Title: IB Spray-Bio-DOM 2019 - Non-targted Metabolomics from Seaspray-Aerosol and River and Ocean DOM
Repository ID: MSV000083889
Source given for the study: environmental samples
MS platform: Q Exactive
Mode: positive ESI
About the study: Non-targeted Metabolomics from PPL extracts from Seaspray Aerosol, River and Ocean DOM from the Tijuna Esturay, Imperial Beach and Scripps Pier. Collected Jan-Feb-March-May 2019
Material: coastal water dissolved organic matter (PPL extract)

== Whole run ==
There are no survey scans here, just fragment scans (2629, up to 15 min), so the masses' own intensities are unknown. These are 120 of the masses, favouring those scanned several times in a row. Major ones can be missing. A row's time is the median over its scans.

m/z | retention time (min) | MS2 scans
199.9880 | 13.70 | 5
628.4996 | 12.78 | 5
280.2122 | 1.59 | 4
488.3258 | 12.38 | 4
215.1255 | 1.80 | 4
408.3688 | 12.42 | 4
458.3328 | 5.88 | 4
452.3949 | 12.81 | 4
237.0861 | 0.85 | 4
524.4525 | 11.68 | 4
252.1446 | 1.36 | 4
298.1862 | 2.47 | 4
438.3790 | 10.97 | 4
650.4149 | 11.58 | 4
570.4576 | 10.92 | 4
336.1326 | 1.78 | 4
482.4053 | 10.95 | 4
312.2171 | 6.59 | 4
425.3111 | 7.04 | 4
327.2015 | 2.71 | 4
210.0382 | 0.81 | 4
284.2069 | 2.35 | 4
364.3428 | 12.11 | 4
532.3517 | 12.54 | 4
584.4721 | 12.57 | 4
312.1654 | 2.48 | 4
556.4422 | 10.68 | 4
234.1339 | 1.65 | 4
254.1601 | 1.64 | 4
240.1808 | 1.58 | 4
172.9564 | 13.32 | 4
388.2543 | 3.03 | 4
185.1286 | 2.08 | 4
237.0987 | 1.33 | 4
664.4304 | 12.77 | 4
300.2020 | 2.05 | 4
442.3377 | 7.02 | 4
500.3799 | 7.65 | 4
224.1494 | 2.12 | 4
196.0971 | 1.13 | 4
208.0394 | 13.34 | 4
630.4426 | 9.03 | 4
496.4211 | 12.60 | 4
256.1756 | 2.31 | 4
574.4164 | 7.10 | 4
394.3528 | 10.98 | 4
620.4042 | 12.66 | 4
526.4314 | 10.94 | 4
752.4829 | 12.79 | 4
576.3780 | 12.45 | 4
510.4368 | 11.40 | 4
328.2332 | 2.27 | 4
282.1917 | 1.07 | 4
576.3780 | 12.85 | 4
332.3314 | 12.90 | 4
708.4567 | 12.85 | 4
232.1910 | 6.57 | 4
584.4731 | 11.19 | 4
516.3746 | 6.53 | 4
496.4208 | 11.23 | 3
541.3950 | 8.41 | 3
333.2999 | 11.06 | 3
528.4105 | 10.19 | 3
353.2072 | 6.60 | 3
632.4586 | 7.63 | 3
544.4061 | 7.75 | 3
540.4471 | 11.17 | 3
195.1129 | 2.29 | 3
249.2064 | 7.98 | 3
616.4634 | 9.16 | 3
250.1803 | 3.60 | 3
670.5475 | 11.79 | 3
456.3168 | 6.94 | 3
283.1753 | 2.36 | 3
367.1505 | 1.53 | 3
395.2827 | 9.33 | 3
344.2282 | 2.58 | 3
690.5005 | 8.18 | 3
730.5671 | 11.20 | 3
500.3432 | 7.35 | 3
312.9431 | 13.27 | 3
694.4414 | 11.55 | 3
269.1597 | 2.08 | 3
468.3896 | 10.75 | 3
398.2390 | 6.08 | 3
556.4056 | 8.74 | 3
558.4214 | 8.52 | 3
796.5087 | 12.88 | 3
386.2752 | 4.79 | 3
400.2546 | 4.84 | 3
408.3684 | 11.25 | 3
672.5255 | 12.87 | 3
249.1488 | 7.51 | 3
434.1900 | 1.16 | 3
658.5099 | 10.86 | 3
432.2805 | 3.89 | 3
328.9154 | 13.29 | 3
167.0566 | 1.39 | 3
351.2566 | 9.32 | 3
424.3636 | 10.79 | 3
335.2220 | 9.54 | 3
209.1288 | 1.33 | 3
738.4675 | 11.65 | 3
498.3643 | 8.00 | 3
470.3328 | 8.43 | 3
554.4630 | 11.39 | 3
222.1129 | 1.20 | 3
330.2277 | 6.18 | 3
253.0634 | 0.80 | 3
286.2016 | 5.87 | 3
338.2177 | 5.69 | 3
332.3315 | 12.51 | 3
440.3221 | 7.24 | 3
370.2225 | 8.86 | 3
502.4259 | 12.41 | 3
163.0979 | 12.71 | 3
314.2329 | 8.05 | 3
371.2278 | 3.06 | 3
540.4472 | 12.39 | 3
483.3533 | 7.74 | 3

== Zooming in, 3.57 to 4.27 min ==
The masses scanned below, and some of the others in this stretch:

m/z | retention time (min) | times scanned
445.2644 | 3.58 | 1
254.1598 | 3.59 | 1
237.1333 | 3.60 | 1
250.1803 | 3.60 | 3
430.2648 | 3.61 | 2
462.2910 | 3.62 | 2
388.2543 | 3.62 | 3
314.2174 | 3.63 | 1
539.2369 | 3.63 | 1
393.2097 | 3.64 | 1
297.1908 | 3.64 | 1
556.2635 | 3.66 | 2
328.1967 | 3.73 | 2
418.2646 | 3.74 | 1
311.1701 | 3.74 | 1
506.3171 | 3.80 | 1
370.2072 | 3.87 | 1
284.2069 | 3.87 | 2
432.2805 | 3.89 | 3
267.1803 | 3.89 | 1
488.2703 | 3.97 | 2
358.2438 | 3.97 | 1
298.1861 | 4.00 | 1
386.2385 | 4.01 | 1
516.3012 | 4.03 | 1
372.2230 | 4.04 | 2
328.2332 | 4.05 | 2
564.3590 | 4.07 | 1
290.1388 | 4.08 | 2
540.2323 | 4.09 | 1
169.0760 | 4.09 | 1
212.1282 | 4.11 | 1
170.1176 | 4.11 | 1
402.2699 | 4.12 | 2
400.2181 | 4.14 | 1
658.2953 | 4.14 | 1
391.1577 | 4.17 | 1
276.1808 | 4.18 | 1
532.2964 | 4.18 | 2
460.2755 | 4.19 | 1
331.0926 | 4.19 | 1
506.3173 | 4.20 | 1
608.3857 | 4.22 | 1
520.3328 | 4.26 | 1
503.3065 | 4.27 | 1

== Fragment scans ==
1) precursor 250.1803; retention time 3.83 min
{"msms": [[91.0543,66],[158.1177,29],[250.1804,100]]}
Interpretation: Ion C15H24NO2+, likely [M]+ of C15H24NO2; structure open. Confidence 0.91.
Ranked candidates: C[N+](C)(CCCCCC(=O)O)Cc1ccccc1 as [M]+ (in silico) 21% | 8-(benzylamino)octanoic acid, O=C(O)CCCCCCCNCc1ccccc1 as [M+H]+ 3% | not listed 76%
Assigned peaks: 250.1804 precursor | 158.1177 C8H16NO2+ | 91.0543 C7H7+

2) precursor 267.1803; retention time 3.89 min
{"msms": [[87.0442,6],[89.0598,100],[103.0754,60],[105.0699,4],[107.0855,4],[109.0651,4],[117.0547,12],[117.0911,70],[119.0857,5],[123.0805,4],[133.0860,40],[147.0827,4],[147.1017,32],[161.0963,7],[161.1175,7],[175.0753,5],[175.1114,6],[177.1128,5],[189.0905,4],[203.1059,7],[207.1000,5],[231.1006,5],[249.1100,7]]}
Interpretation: Ion C12H27O6+, likely [M+H]+ of C12H26O6; structure open. Confidence 0.96. Class: Organooxygen compounds.
Ranked candidates for C12H26O6 [M+H]+: 3,6,9,12,15-Pentaoxaheptadecan-1-ol, CCOCCOCCOCCOCCOCCO 35% | not listed 65%
Assigned peaks: 177.1128 C8H17O4+ | 161.1175 C8H17O3+ | 147.1017 C7H15O3+ | 123.0805 C8H11O+ | 119.0857 C9H11+ | 117.0911 C6H13O2+ | 117.0547 C5H9O3+ | 109.0651 C7H9O+ | 107.0855 C8H11+ | 105.0699 C8H9+ | 103.0754 C5H11O2+ | 89.0598 C4H9O2+ | 87.0442 C4H7O2+

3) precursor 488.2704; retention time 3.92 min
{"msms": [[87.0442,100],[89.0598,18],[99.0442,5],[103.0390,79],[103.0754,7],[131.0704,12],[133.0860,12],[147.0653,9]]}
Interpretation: Ion C20H42NO12+, likely [M+NH4]+ of C20H38O12; structure open. Confidence 0.98. Class: Carboxylic acids and derivatives.
Ranked candidates for C20H38O12 [M+NH4]+: CC(=O)OCCOCCOCCOCCOCCOCCOCCOCCOCC(=O)O 23% | COC(=O)CCOCCOCCOCCOCCOCCOCCOCCOCC(=O)O 13% | O=CCOCCOCCOCCOCCOCCOCCOCCOCCOCC(=O)O (in silico) 5% | not listed 59%
Assigned peaks: 147.0653 C6H11O4+ | 131.0704 C6H11O3+ | 103.0754 C5H11O2+ | 103.0390 C4H7O3+ | 99.0442 C5H7O2+ | 89.0598 C4H9O2+ | 87.0442 C4H7O2+

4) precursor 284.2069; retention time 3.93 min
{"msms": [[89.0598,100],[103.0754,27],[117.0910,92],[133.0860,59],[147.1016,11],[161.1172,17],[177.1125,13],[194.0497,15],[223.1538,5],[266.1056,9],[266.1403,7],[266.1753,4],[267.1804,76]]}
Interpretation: Elutes with scan 2, and the two masses fit one molecule, C12H26O6, as [M+H]+ there and [M+NH4]+ here. So this ion is probably C12H30NO6+.
Assigned peaks: 267.1804 C12H27O6+ | 223.1538 C10H23O5+ | 147.1016 C7H15O3+ | 117.0910 C6H13O2+ | 103.0754 C5H11O2+ | 89.0598 C4H9O2+

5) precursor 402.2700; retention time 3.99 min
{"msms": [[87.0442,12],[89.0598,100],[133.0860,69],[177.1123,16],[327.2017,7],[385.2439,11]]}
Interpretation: Ion C17H40NO9+, likely [M+NH4]+ of C17H36O9; structure open. Confidence 0.98. Class: Organooxygen compounds.
Ranked candidates for C17H36O9 [M+NH4]+: COCCOCCOCCOCCOCCOCCOCCOCCO 23% | OCCOCCOCCOCCCOCCOCCOCCOCCO (in silico) 6% | OCCOCCOCCCOCCOCCOCCOCCOCCO (in silico) 3% | not listed 68%
Assigned peaks: 385.2439 C17H37O9+ | 327.2017 C14H31O8+ | 177.1123 C8H17O4+ | 89.0598 C4H9O2+ | 87.0442 C4H7O2+

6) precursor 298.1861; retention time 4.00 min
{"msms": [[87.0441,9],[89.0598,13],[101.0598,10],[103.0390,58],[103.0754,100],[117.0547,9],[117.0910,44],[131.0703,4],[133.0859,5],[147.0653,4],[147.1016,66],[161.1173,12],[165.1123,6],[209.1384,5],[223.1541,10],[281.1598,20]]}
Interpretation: Ion C12H28NO7+, likely [M+NH4]+ of C12H24O7; structure open. Confidence 0.98.
Assigned peaks: 281.1598 C12H25O7+ | 223.1541 C10H23O5+ | 209.1384 C9H21O5+ | 165.1123 C7H17O4+ | 161.1173 C8H17O3+ | 147.1016 C7H15O3+ | 147.0653 C6H11O4+ | 131.0703 C6H11O3+ | 117.0910 C6H13O2+ | 117.0547 C5H9O3+ | 103.0754 C5H11O2+ | 103.0390 C4H7O3+ | 101.0598 C5H9O2+ | 89.0598 C4H9O2+ | 87.0441 C4H7O2+

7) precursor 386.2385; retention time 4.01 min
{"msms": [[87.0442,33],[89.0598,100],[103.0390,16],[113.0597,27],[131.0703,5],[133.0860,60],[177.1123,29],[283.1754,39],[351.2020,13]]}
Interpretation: Ion C16H36NO9+, likely [M+NH4]+ of C16H32O9; structure open. Confidence 0.92.
Ranked candidates for C16H32O9 [M+NH4]+: COC(=O)CCOCCOCCOCCOCCOCCOCCO 13% | not listed 87%
Assigned peaks: 351.2020 C16H31O8+ | 283.1754 C12H27O7+ | 177.1123 C8H17O4+ | 131.0703 C6H11O3+ | 113.0597 C6H9O2+ | 103.0390 C4H7O3+ | 89.0598 C4H9O2+ | 87.0442 C4H7O2+

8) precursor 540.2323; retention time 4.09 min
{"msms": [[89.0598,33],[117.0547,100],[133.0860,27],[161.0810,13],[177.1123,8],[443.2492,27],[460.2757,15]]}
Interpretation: Precursor loses SO3 to 460.2757. By mass alone: 161.0810 C7H13O4+, 117.0547 C5H9O3+, 89.0598 C4H9O2+. Formula candidates: C19H42NO14S+, score 0.12.

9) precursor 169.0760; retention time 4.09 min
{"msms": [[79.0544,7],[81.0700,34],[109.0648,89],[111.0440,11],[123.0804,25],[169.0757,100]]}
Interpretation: By mass alone: 81.0700 C6H9+, 79.0544 C6H7+.

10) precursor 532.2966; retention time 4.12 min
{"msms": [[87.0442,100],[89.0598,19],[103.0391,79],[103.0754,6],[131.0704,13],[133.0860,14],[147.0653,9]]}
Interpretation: Ion C22H46NO13+, likely [M+NH4]+ of C22H42O13; structure open. Confidence 0.99. Class: Carboxylic acids and derivatives.
Ranked candidates for C22H42O13 [M+NH4]+: CC(=O)OCCOCCOCCOCCOCCOCCOCCOCCOCCOCC(=O)O 43% | O=CCOCCOCCOCCOCCOCCOCCOCCOCCOCCOCC(=O)O 11% | COC(=O)CCOCCOCCOCCOCCOCCOCCOCCOCCOCC(=O)O 9% | not listed 37%
Assigned peaks: 147.0653 C6H11O4+ | 131.0704 C6H11O3+ | 103.0754 C5H11O2+ | 103.0391 C4H7O3+ | 89.0598 C4H9O2+ | 87.0442 C4H7O2+

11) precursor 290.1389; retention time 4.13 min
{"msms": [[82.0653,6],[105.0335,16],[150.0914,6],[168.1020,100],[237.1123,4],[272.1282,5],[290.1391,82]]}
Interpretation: Putatively Benzoylecgonine (C16H19NO4, [M+H]+): CN1C2CCC1C(C(=O)O)C(OC(=O)c1ccccc1)C2. (Benzene and substituted derivatives).
Assigned peaks: 290.1391 precursor | 272.1282 C16H18NO3+ | 168.1020 C9H14NO2+ from *C1CC2CCC(C1C(=O)O)N2C | 150.0914 C9H12NO+ | 105.0335 C7H5O+ benzoyl | 82.0653 C5H8N+

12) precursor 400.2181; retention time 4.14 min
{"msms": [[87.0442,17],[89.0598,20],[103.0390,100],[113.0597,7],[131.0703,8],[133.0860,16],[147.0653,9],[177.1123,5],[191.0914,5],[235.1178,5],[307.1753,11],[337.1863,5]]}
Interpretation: Ion formula probably C16H34NO10+. Confidence 0.68.
Assigned peaks: 337.1863 C15H29O8+ | 307.1753 C14H27O7+ | 235.1178 C10H19O6+ | 191.0914 C8H15O5+ | 177.1123 C8H17O4+ | 147.0653 C6H11O4+ | 131.0703 C6H11O3+ | 113.0597 C6H9O2+ | 103.0390 C4H7O3+ | 89.0598 C4H9O2+ | 87.0442 C4H7O2+

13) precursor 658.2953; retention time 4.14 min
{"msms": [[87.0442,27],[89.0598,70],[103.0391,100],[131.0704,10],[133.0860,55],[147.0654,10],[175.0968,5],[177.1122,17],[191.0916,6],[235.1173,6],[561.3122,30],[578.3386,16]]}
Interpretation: Precursor loses SO3 to 578.3386. By mass alone: 147.0654 C6H11O4+, 131.0704 C6H11O3+, 103.0391 C4H7O3+, 89.0598 C4H9O2+, 87.0442 C4H7O2+.

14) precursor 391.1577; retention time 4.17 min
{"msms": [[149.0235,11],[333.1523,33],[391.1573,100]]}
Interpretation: Ion C15H28NaO10+, likely [M+Na]+ of C15H28O10; structure open. A better scan would help confirm this. Confidence 0.70.
Ranked candidates for C15H28O10 [M+Na]+: COC(=O)COCCOCCOCCOCCOCCOCC(=O)O 28% | not listed 72%
Assigned peaks: 391.1573 precursor | 333.1523 C13H26NaO8+ | 149.0235 C8H5O3+

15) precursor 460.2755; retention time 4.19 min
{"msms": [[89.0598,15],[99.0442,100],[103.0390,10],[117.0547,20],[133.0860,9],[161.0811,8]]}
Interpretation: Ion C19H42NO11+, likely [M+NH4]+ of C19H38O11; structure open. Confidence 0.89.
Assigned peaks: 161.0811 C7H13O4+ | 117.0547 C5H9O3+ | 103.0390 C4H7O3+ | 99.0442 C5H7O2+ | 89.0598 C4H9O2+

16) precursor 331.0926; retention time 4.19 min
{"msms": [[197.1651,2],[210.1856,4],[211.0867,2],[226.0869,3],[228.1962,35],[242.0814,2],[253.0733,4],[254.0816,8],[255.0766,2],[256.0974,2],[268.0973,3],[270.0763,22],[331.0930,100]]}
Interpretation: Ion formula probably C16H15N2O6+.

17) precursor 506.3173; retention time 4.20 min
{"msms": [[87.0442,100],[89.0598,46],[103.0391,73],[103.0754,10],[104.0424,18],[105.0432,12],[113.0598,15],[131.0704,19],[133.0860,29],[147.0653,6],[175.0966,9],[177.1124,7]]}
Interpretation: Ion C21H48NO12+, likely [M+NH4]+ of C21H44O12; structure open. Confidence 0.89. Class: Organooxygen compounds. A better scan would help confirm this.
Assigned peaks: 177.1124 C8H17O4+ | 175.0966 C8H15O4+ | 147.0653 C6H11O4+ | 131.0704 C6H11O3+ | 113.0598 C6H9O2+ | 103.0754 C5H11O2+ | 103.0391 C4H7O3+ | 89.0598 C4H9O2+ | 87.0442 C4H7O2+

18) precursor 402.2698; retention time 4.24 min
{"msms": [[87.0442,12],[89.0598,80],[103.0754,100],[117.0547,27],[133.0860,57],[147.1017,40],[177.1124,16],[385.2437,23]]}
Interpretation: Likely COCCOCCOCCOCCOCCOCCOCCOCCO (C17H36O9, [M+NH4]+). Confidence 0.75. Class: Organooxygen compounds.
Ranked candidates for C17H36O9 [M+NH4]+: COCCOCCOCCOCCOCCOCCOCCOCCO 75% | not listed 25%
Assigned peaks: 385.2437 C17H37O9+ | 177.1124 C8H17O4+ | 147.1017 C7H15O3+ from *CCOCCOCCOC | 117.0547 C5H9O3+ | 103.0754 C5H11O2+ from *CCOCCOC | 89.0598 C4H9O2+ | 87.0442 C4H7O2+

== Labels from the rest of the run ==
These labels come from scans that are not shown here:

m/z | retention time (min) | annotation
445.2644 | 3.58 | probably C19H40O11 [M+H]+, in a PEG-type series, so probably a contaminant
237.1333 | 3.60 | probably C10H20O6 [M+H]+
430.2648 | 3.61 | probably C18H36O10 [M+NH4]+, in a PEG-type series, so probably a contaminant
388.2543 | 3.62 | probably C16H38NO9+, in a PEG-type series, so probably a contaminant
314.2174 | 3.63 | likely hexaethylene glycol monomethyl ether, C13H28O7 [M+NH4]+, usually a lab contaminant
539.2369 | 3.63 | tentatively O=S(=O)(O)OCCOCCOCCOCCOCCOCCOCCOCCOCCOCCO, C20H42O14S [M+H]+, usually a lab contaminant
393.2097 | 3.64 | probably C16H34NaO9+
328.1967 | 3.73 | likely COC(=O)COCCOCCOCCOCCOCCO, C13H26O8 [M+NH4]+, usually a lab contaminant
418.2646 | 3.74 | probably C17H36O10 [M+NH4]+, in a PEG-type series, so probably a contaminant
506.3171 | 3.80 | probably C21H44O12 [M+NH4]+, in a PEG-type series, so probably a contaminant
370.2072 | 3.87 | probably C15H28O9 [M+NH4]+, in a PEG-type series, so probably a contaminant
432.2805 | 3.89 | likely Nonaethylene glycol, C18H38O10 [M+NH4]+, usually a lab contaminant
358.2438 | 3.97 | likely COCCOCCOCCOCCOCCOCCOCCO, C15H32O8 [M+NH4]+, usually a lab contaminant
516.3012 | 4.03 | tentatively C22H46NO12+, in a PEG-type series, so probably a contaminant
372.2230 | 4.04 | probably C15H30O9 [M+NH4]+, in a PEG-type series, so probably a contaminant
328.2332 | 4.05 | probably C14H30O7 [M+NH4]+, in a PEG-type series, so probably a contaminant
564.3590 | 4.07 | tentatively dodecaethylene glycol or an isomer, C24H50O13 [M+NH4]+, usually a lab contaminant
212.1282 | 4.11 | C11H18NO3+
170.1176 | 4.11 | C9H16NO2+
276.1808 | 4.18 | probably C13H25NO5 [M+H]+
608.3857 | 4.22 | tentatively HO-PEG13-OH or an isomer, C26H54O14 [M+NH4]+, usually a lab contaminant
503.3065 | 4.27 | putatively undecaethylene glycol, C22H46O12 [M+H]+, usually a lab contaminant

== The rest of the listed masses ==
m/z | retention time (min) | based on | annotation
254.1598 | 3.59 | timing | probably [M+NH4]+ of the molecule that gives 237.1333 (C10H20O6)
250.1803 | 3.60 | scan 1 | probably C15H24NO2 [M]+
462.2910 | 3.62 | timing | probably [M+NH4]+ of the molecule that gives 445.2644 (C19H40O11), in a PEG-type series, so probably a contaminant
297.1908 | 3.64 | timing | probably [M+H]+ of the molecule that gives 314.2174 (likely hexaethylene glycol monomethyl ether), usually a lab contaminant
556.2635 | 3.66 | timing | probably [M+NH4]+ of the molecule that gives 539.2369 (tentatively O=S(=O)(O)OCCOCCOCCOCCOCCOCCOCCOCCOCCOCCO), usually a lab contaminant
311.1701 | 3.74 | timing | probably [M+H]+ of the molecule that gives 328.1967 (likely COC(=O)COCCOCCOCCOCCOCCO), usually a lab contaminant
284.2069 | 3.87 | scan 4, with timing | probably [M+NH4]+ of the molecule that gives 267.1803 (C12H26O6)
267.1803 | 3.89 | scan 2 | probably C12H26O6 [M+H]+
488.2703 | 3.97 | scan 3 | probably C20H38O12 [M+NH4]+
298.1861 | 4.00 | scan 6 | probably C12H24O7 [M+NH4]+, in a PEG-type series, so probably a contaminant
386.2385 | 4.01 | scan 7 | probably C16H32O9 [M+NH4]+, in a PEG-type series, so probably a contaminant
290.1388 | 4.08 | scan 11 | putatively Benzoylecgonine, C16H19NO4 [M+H]+
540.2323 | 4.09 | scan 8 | no label
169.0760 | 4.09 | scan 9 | no label
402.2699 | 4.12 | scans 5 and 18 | likely COCCOCCOCCOCCOCCOCCOCCOCCO, C17H36O9 [M+NH4]+, usually a lab contaminant
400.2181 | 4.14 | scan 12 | tentatively C16H34NO10+
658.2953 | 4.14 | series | likely a PEG-type polymer or detergent, one of a series with steps of C2H4O
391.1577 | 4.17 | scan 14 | probably C15H28O10 [M+Na]+
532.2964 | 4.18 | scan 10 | probably C22H42O13 [M+NH4]+
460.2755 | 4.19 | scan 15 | probably C19H38O11 [M+NH4]+, in a PEG-type series, so probably a contaminant
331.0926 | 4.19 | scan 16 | tentatively C16H15N2O6+
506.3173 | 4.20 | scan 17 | probably C21H44O12 [M+NH4]+, in a PEG-type series, so probably a contaminant
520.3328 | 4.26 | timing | probably [M+NH4]+ of the molecule that gives 503.3065 (putatively undecaethylene glycol), usually a lab contaminant

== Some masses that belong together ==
- At 3.58 min, 2 masses probably come from one molecule, C19H40O11, in a PEG-type series, so probably a contaminant: 445.2644 [M+H]+ and 462.2910 [M+NH4]+.
- At 3.60 min, 2 masses probably come from one molecule, C10H20O6: 237.1333 [M+H]+ and 254.1598 [M+NH4]+.
- At 3.63 min, 2 masses probably come from one molecule, likely hexaethylene glycol monomethyl ether (C13H28O7), usually a lab contaminant: 314.2174 [M+NH4]+ and 297.1908 [M+H]+.
- At 3.63 min, 2 masses probably come from one molecule, tentatively O=S(=O)(O)OCCOCCOCCOCCOCCOCCOCCOCCOCCOCCO (C20H42O14S), usually a lab contaminant: 539.2369 [M+H]+ and 556.2635 [M+NH4]+.
- At 3.73 min, 2 masses probably come from one molecule, likely COC(=O)COCCOCCOCCOCCOCCO (C13H26O8), usually a lab contaminant: 328.1967 [M+NH4]+ and 311.1701 [M+H]+.
- At 3.89 min, 2 masses probably come from one molecule, C12H26O6: 267.1803 [M+H]+ and 284.2069 [M+NH4]+.
- At 4.27 min, 2 masses probably come from one molecule, putatively undecaethylene glycol (C22H46O12), usually a lab contaminant: 503.3065 [M+H]+ and 520.3328 [M+NH4]+.